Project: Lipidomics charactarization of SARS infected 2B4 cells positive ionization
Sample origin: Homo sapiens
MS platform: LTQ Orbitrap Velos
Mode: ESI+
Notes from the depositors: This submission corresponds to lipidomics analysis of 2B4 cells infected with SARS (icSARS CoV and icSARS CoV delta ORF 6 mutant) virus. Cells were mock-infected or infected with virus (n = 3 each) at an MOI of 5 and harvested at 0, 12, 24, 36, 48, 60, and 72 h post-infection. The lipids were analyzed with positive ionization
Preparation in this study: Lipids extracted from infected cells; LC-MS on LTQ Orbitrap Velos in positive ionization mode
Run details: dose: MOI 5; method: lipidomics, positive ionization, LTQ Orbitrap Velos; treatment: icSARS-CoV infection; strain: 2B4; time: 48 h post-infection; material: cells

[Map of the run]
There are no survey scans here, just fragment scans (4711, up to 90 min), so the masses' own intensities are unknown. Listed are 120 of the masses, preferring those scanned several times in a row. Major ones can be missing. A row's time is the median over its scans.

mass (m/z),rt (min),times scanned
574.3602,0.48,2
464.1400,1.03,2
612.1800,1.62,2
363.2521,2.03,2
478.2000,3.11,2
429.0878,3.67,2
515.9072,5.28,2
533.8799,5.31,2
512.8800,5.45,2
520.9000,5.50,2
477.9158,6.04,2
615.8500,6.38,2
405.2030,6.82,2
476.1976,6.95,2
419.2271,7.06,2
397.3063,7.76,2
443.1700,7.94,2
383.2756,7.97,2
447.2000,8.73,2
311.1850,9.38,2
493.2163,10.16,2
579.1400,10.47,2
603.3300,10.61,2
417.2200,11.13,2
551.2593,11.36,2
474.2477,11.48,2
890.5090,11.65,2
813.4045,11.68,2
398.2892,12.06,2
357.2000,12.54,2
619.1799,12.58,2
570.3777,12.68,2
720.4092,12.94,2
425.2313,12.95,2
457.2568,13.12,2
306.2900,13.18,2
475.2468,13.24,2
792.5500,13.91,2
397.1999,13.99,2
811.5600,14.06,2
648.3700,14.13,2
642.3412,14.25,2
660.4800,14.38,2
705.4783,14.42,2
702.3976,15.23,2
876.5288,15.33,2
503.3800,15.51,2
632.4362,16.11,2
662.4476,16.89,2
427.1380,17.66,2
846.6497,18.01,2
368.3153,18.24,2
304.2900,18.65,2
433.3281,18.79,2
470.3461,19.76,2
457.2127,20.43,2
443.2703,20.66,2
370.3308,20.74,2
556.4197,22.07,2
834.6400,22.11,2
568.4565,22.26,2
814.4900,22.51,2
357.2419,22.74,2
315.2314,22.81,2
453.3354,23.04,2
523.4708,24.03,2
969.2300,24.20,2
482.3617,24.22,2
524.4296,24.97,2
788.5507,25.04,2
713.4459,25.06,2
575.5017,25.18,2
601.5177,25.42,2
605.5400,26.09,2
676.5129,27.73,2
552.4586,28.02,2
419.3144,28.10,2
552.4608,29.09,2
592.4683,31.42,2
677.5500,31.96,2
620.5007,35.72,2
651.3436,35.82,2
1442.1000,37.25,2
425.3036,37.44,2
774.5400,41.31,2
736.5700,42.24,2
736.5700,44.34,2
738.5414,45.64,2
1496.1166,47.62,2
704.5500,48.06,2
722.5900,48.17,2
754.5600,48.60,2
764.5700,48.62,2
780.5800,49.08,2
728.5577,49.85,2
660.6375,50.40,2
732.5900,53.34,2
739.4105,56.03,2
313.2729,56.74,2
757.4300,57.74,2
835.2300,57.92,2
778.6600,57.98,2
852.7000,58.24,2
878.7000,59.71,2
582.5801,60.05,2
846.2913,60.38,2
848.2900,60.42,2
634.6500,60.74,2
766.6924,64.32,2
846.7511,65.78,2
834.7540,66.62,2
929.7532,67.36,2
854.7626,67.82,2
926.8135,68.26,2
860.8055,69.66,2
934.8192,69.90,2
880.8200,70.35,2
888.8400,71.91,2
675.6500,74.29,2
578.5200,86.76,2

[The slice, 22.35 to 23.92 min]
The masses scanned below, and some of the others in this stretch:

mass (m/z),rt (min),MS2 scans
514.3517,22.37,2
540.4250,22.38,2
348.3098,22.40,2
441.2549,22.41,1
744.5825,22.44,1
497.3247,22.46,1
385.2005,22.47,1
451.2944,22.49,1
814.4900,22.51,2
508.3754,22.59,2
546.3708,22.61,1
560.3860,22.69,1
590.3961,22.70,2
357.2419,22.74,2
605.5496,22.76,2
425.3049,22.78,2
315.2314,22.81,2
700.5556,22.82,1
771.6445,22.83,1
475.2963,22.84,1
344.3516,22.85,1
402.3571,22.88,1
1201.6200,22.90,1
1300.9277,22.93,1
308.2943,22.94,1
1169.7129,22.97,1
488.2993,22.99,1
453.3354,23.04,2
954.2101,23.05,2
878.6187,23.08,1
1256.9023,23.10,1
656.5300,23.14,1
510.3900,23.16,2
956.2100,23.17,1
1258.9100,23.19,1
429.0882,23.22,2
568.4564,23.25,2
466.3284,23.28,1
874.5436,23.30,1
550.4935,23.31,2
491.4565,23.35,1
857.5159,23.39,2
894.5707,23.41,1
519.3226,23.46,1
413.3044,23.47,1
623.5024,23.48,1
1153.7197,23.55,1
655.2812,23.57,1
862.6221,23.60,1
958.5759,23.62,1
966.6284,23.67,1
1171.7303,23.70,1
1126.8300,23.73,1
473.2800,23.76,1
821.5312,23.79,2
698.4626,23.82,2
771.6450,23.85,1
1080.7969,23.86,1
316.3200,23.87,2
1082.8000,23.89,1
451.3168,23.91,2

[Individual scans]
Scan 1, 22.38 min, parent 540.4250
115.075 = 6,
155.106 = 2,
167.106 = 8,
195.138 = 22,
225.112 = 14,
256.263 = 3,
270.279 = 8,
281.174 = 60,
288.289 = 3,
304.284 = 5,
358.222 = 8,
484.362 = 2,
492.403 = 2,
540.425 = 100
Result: Tentative composition C31H58NO6+.
Peaks:
115.075 C6H11O2+
167.106 C10H15O2+
195.138 C12H19O2+
225.112 C12H17O4+
256.263 C16H34NO+
270.279 C17H36NO+
281.174 C16H25O4+
288.289 C17H38NO2+
304.284 C17H38NO3+
358.222 C18H32NO6+
484.362 C27H50NO6+ loss of C4H8
540.425 C31H58NO6+ (precursor)

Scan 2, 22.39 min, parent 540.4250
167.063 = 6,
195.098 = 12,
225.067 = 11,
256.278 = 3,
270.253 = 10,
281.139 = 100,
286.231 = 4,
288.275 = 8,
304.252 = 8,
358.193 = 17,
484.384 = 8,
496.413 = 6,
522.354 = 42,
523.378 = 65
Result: Tentative composition C31H58NO6+. This scan alone may not settle the call. Some main peaks are unassigned, so the spectrum may be mixed.

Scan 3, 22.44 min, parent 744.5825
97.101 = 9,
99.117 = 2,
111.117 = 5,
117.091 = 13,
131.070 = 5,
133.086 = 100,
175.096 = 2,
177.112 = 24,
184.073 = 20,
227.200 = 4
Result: Tentative composition C38H82NO12+. This spectrum alone may not be enough to confirm it.
Possible structures for C38H78O12 [M+NH4]+ (probability):
CCCCCCCCCCCCCCCCOCCOCCOCCOCCOCCOCCOCCOCCOCCOCCOCCO, p=0.20
other, p=0.80
Peaks:
97.101 C7H13+
111.117 C8H15+
117.091 C6H13O2+
131.070 C6H11O3+
133.086 C6H13O3+
177.112 C8H17O4+

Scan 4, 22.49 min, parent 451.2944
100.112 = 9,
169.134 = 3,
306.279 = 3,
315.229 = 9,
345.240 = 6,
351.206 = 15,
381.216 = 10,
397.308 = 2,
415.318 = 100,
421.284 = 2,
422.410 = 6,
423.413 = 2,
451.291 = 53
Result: Losses from the precursor: HCl to 415.318. Small ions: 100.112 C6H14N+. Formula: undetermined. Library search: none.

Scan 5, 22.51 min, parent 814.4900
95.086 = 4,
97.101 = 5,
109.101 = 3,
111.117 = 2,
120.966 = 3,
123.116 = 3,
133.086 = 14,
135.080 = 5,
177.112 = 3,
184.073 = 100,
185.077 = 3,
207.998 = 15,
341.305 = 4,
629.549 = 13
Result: Small ions: 135.080 C9H11O+, 133.086 C6H13O3+. Formula: undetermined. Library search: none.

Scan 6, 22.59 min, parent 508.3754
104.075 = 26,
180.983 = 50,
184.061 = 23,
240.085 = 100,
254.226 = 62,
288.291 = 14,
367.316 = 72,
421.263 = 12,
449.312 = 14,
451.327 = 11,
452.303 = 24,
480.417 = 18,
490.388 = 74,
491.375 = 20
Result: Tentative composition C26H55NO6P+.

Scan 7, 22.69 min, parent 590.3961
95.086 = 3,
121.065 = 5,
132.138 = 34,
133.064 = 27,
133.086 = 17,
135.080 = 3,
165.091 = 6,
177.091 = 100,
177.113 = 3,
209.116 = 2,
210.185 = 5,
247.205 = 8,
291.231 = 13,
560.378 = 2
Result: Small ions: 133.086 C6H13O3+, 132.138 C7H18NO+. Often a marker: 133.086 (polyethylene glycol unit); isomers are possible. Formula: undetermined. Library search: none.

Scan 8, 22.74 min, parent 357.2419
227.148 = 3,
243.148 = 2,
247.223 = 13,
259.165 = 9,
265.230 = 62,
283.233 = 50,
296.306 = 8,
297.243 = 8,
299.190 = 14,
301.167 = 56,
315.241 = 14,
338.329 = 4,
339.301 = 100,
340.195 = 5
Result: Composition C23H33O3+; not identified further. This scan alone may not settle the call. Some main peaks are unassigned, so the spectrum may be mixed.

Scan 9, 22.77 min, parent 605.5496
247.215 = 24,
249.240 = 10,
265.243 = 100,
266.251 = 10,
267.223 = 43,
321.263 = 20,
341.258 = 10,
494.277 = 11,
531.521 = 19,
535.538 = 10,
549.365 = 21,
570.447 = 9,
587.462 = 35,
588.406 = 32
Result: Composition C39H73O4+; not identified further. This scan alone may not settle the call. Some main peaks are unassigned, so the spectrum may be mixed.

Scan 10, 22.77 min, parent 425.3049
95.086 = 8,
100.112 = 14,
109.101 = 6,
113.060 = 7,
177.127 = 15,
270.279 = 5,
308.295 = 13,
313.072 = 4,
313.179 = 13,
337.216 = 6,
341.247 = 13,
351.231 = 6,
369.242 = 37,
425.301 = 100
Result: Losses from the precursor: C4H8 to 369.242. Small ions: 113.060 C6H9O2+, 109.101 C8H13+, 100.112 C6H14N+, 95.086 C7H11+. Formula: undetermined. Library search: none.

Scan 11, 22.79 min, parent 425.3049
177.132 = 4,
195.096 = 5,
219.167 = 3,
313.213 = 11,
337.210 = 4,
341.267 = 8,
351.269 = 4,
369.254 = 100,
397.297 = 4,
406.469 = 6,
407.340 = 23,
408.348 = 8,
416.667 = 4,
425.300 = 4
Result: Tentative composition C28H41O3+. This scan alone may not settle the call. Some main peaks are unassigned, so the spectrum may be mixed.

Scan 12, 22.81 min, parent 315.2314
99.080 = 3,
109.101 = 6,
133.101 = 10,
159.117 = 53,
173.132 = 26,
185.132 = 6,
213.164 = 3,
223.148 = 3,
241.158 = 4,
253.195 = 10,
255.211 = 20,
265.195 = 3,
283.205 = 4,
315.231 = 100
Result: Ion C21H31O2+, likely [M+H]+ of C21H30O2; structure open. Likely class: Prenol lipids.
Possible structures for C21H30O2 [M+H]+ (probability):
Methyl dehydroabietate, COC(=O)C1(C)CCCC2(C)c3ccc(C(C)C)cc3CCC12, p=0.49
Cc1c(C(C)C)ccc2c1CCC1C(C)(C(=O)O)CCCC21C, p=0.06
other, p=0.45
Peaks:
99.080 C6H11O+
109.101 C8H13+
133.101 C10H13+
159.117 C12H15+
173.132 C13H17+
185.132 C14H17+
213.164 C16H21+
241.158 C17H21O+ loss of C4H10O
253.195 C19H25+ loss of C2H6O2
255.211 C19H27+ loss of C2H4O2
265.195 C20H25+
283.205 C20H27O+ loss of CH4O
315.231 C21H31O2+ (precursor)

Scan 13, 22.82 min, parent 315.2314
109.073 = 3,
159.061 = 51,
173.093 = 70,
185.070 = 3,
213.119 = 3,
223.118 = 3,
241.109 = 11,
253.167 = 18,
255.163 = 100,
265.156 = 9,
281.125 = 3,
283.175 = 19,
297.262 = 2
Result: Composition C21H31O2+; not identified further. This scan alone may not settle the call. Some main peaks are unassigned, so the spectrum may be mixed.

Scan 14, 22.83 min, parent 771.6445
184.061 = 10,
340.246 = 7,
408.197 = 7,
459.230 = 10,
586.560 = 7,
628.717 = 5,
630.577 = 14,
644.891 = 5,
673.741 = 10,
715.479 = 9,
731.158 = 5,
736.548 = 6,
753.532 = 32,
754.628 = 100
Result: Tentative composition C44H87N2O8+.

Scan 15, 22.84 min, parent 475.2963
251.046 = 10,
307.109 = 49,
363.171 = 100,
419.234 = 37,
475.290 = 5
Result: Ion C28H44O4P+, likely [M+H]+ of C28H43O4P; structure open. Likely class: Organic phosphoric acids and derivatives.
Possible structures for C28H43O4P [M+H]+ (probability):
bis(2,4-ditert-butylphenyl) hydrogen phosphate, CC(C)(C)c1ccc(OP(=O)(O)Oc2ccc(C(C)(C)C)cc2C(C)(C)C)c(C(C)(C)C)c1, p=0.36
other, p=0.64
Peaks:
251.046 C12H12O4P+
307.109 C16H20O4P+
363.171 C20H28O4P+
419.234 C24H36O4P+ loss of C4H8

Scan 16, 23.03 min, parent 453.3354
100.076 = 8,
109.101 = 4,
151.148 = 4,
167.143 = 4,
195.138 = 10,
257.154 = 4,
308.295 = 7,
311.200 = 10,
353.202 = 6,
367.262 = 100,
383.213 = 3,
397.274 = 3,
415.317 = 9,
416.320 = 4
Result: Composition C30H45O3+; not identified further.
Peaks:
151.148 C11H19+
195.138 C12H19O2+
311.200 C21H27O2+
367.262 C25H35O2+ loss of C5H10O

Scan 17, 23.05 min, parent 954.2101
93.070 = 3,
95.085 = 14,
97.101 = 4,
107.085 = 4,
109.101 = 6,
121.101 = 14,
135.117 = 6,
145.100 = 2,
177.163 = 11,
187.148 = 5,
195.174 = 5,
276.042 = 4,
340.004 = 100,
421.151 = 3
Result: Small ions: 135.117 C10H15+, 121.101 C9H13+, 109.101 C8H13+, 95.085 C7H11+. Formula: undetermined. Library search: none.

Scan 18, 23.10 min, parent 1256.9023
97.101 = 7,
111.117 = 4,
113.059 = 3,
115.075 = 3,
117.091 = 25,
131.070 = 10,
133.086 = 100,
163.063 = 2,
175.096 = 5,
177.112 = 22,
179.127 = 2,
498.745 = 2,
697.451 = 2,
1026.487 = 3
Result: Small ions: 133.086 C6H13O3+, 117.091 C6H13O2+, 97.101 C7H13+. Often a marker: 133.086 (polyethylene glycol unit); isomers are possible. Formula: undetermined. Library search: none.

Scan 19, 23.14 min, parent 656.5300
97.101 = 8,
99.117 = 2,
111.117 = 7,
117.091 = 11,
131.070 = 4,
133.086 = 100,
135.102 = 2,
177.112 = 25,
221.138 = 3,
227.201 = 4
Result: [M+NH4]+ of C34H70O10; a weak lead is CCCCCCCCCCCCCCCCOCCOCCOCCOCCOCCOCCOCCOCCOCCO or something close to it.
Peaks:
97.101 C7H13+
111.117 C8H15+
117.091 C6H13O2+
227.201 C14H27O2+

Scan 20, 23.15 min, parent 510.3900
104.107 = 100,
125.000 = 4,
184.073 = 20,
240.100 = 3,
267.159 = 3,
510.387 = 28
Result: [M+H]+ of LPC O-18:0, C26H56NO6P; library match, given at the level the spectrum supports. Belongs to ether lysophosphatidylcholine.
Peaks:
104.107 C5H14NO+
125.000 C2H6O4P+
184.073 C5H15NO4P+
240.100 C8H19NO5P+
510.387 C26H57NO6P+ (precursor)

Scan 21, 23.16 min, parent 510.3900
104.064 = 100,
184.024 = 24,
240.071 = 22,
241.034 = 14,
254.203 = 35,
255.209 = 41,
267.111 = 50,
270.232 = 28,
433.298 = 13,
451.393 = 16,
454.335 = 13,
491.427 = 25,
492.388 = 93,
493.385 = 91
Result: Tentative composition C26H57NO6P+.

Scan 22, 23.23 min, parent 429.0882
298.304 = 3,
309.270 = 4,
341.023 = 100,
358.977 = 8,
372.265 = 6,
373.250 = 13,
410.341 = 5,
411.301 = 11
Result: Reads as siloxane background ion. This scan alone may not settle the call.

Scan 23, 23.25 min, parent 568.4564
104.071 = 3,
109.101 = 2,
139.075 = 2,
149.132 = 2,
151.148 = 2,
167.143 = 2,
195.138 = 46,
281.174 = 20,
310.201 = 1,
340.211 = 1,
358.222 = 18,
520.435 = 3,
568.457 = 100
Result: Tentative composition C33H62NO6+.
Peaks:
104.071 C4H10NO2+
109.101 C8H13+
139.075 C8H11O2+
149.132 C11H17+
151.148 C11H19+
195.138 C12H19O2+
281.174 C16H25O4+
358.222 C18H32NO6+
520.435 C32H58NO4+ loss of CH4O2
568.457 C33H62NO6+ (precursor)

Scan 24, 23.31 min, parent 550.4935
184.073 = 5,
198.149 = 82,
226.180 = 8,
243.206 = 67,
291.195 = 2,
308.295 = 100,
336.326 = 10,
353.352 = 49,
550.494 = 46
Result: Candidate ion formulas, none certain: C33H64N3O3+ 0.53. If right, neutral C33H63N3O3, [M+H]+. Under C33H64N3O3+: assigned product ions: 353.352 C22H45N2O+, 336.326 C22H42NO+, 308.295 C20H38NO+, 243.206 C13H27N2O2+, 226.180 C13H24NO2+, 198.149 C11H20NO2+. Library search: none.

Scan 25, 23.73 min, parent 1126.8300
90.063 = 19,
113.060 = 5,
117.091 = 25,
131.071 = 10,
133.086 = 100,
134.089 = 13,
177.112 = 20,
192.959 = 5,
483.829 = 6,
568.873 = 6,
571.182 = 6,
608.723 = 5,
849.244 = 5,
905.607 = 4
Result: Small ions: 133.086 C6H13O3+, 117.091 C6H13O2+, 113.060 C6H9O2+. Often a marker: 133.086 (polyethylene glycol unit); isomers are possible. Formula: undetermined. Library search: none.

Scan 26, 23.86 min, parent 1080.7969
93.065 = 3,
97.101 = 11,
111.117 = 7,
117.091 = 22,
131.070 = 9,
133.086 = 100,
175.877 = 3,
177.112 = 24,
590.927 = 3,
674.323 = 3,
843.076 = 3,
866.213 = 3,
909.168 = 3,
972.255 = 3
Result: Ion C54H114NO19+, likely [M+NH4]+ of C54H110O19; structure open. Likely class: Organooxygen compounds.
Possible structures for C54H110O19 [M+NH4]+ (probability):
CCCCCCCCCCCCCCCCCCOCCOCCOCCOCCOCCOCCOCCOCCOCCOCCOCCOCCOCCOCCOCCOCCOCCOCCO, p=0.50
other, p=0.50
Peaks:
97.101 C7H13+
111.117 C8H15+
117.091 C6H13O2+
131.070 C6H11O3+
133.086 C6H13O3+
177.112 C8H17O4+

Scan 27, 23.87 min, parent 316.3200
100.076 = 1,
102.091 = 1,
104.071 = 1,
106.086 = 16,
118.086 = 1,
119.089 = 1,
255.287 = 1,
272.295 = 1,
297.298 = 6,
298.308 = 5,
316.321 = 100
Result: Composition C19H42NO2+; not identified further.

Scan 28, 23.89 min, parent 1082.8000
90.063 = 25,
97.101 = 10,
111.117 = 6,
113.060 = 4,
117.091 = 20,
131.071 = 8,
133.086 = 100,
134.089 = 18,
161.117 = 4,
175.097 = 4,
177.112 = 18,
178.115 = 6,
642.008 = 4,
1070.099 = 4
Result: Ion C54H114NO19+, likely [M+NH4]+ of C54H110O19; structure open. What was isolated is the M+2 isotope of that ion.

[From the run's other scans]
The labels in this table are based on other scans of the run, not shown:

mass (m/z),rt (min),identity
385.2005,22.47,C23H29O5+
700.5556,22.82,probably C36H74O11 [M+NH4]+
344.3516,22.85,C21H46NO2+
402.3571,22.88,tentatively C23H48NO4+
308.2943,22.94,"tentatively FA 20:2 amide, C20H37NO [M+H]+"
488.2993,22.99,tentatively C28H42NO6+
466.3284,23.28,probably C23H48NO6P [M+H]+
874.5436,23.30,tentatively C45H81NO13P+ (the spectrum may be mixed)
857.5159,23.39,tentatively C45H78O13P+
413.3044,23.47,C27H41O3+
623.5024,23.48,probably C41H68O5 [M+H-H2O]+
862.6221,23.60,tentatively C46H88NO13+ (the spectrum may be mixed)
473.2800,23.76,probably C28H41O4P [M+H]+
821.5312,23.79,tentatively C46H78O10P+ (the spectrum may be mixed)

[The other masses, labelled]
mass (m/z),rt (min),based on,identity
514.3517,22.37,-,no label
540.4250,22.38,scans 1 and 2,tentatively C31H58NO6+
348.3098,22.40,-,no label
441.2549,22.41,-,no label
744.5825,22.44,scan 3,tentatively C38H82NO12+
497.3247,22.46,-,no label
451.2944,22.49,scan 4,no label
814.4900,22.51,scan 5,no label
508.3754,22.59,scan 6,tentatively C26H55NO6P+
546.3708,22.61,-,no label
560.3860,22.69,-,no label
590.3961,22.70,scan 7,no label
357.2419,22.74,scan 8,probably C23H33O3+ (the spectrum may be mixed)
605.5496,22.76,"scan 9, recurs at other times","probably C39H73O4+ (the spectrum may be mixed) (perhaps background, or a peak's tail)"
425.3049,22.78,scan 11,tentatively C28H41O3+ (the spectrum may be mixed)
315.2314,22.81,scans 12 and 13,probably C21H30O2 [M+H]+
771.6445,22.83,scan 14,tentatively C44H87N2O8+
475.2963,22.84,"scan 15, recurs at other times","probably C28H43O4P [M+H]+ (perhaps background, or a peak's tail)"
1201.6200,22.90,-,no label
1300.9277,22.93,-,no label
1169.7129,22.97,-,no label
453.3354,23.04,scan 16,C30H45O3+
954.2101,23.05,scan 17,no label
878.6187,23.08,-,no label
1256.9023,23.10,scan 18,no label
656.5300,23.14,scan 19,"tentatively CCCCCCCCCCCCCCCCOCCOCCOCCOCCOCCOCCOCCOCCOCCO or an isomer, C34H70O10 [M+NH4]+, usually a lab contaminant"
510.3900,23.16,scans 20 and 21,"putatively LPC O-18:0, C26H56NO6P [M+H]+"
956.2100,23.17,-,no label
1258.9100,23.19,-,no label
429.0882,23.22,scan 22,probably a siloxane background ion
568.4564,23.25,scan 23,tentatively C33H62NO6+
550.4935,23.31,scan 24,no label
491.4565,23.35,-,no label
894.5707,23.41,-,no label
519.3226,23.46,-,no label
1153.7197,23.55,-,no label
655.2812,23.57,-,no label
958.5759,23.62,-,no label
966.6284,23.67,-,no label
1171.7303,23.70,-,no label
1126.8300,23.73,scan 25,no label
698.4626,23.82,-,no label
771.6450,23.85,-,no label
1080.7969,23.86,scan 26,probably C54H110O19 [M+NH4]+
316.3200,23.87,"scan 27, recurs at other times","C19H42NO2+ (perhaps background, or a peak's tail)"
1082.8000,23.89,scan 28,perhaps an isotope peak of C54H114NO19+
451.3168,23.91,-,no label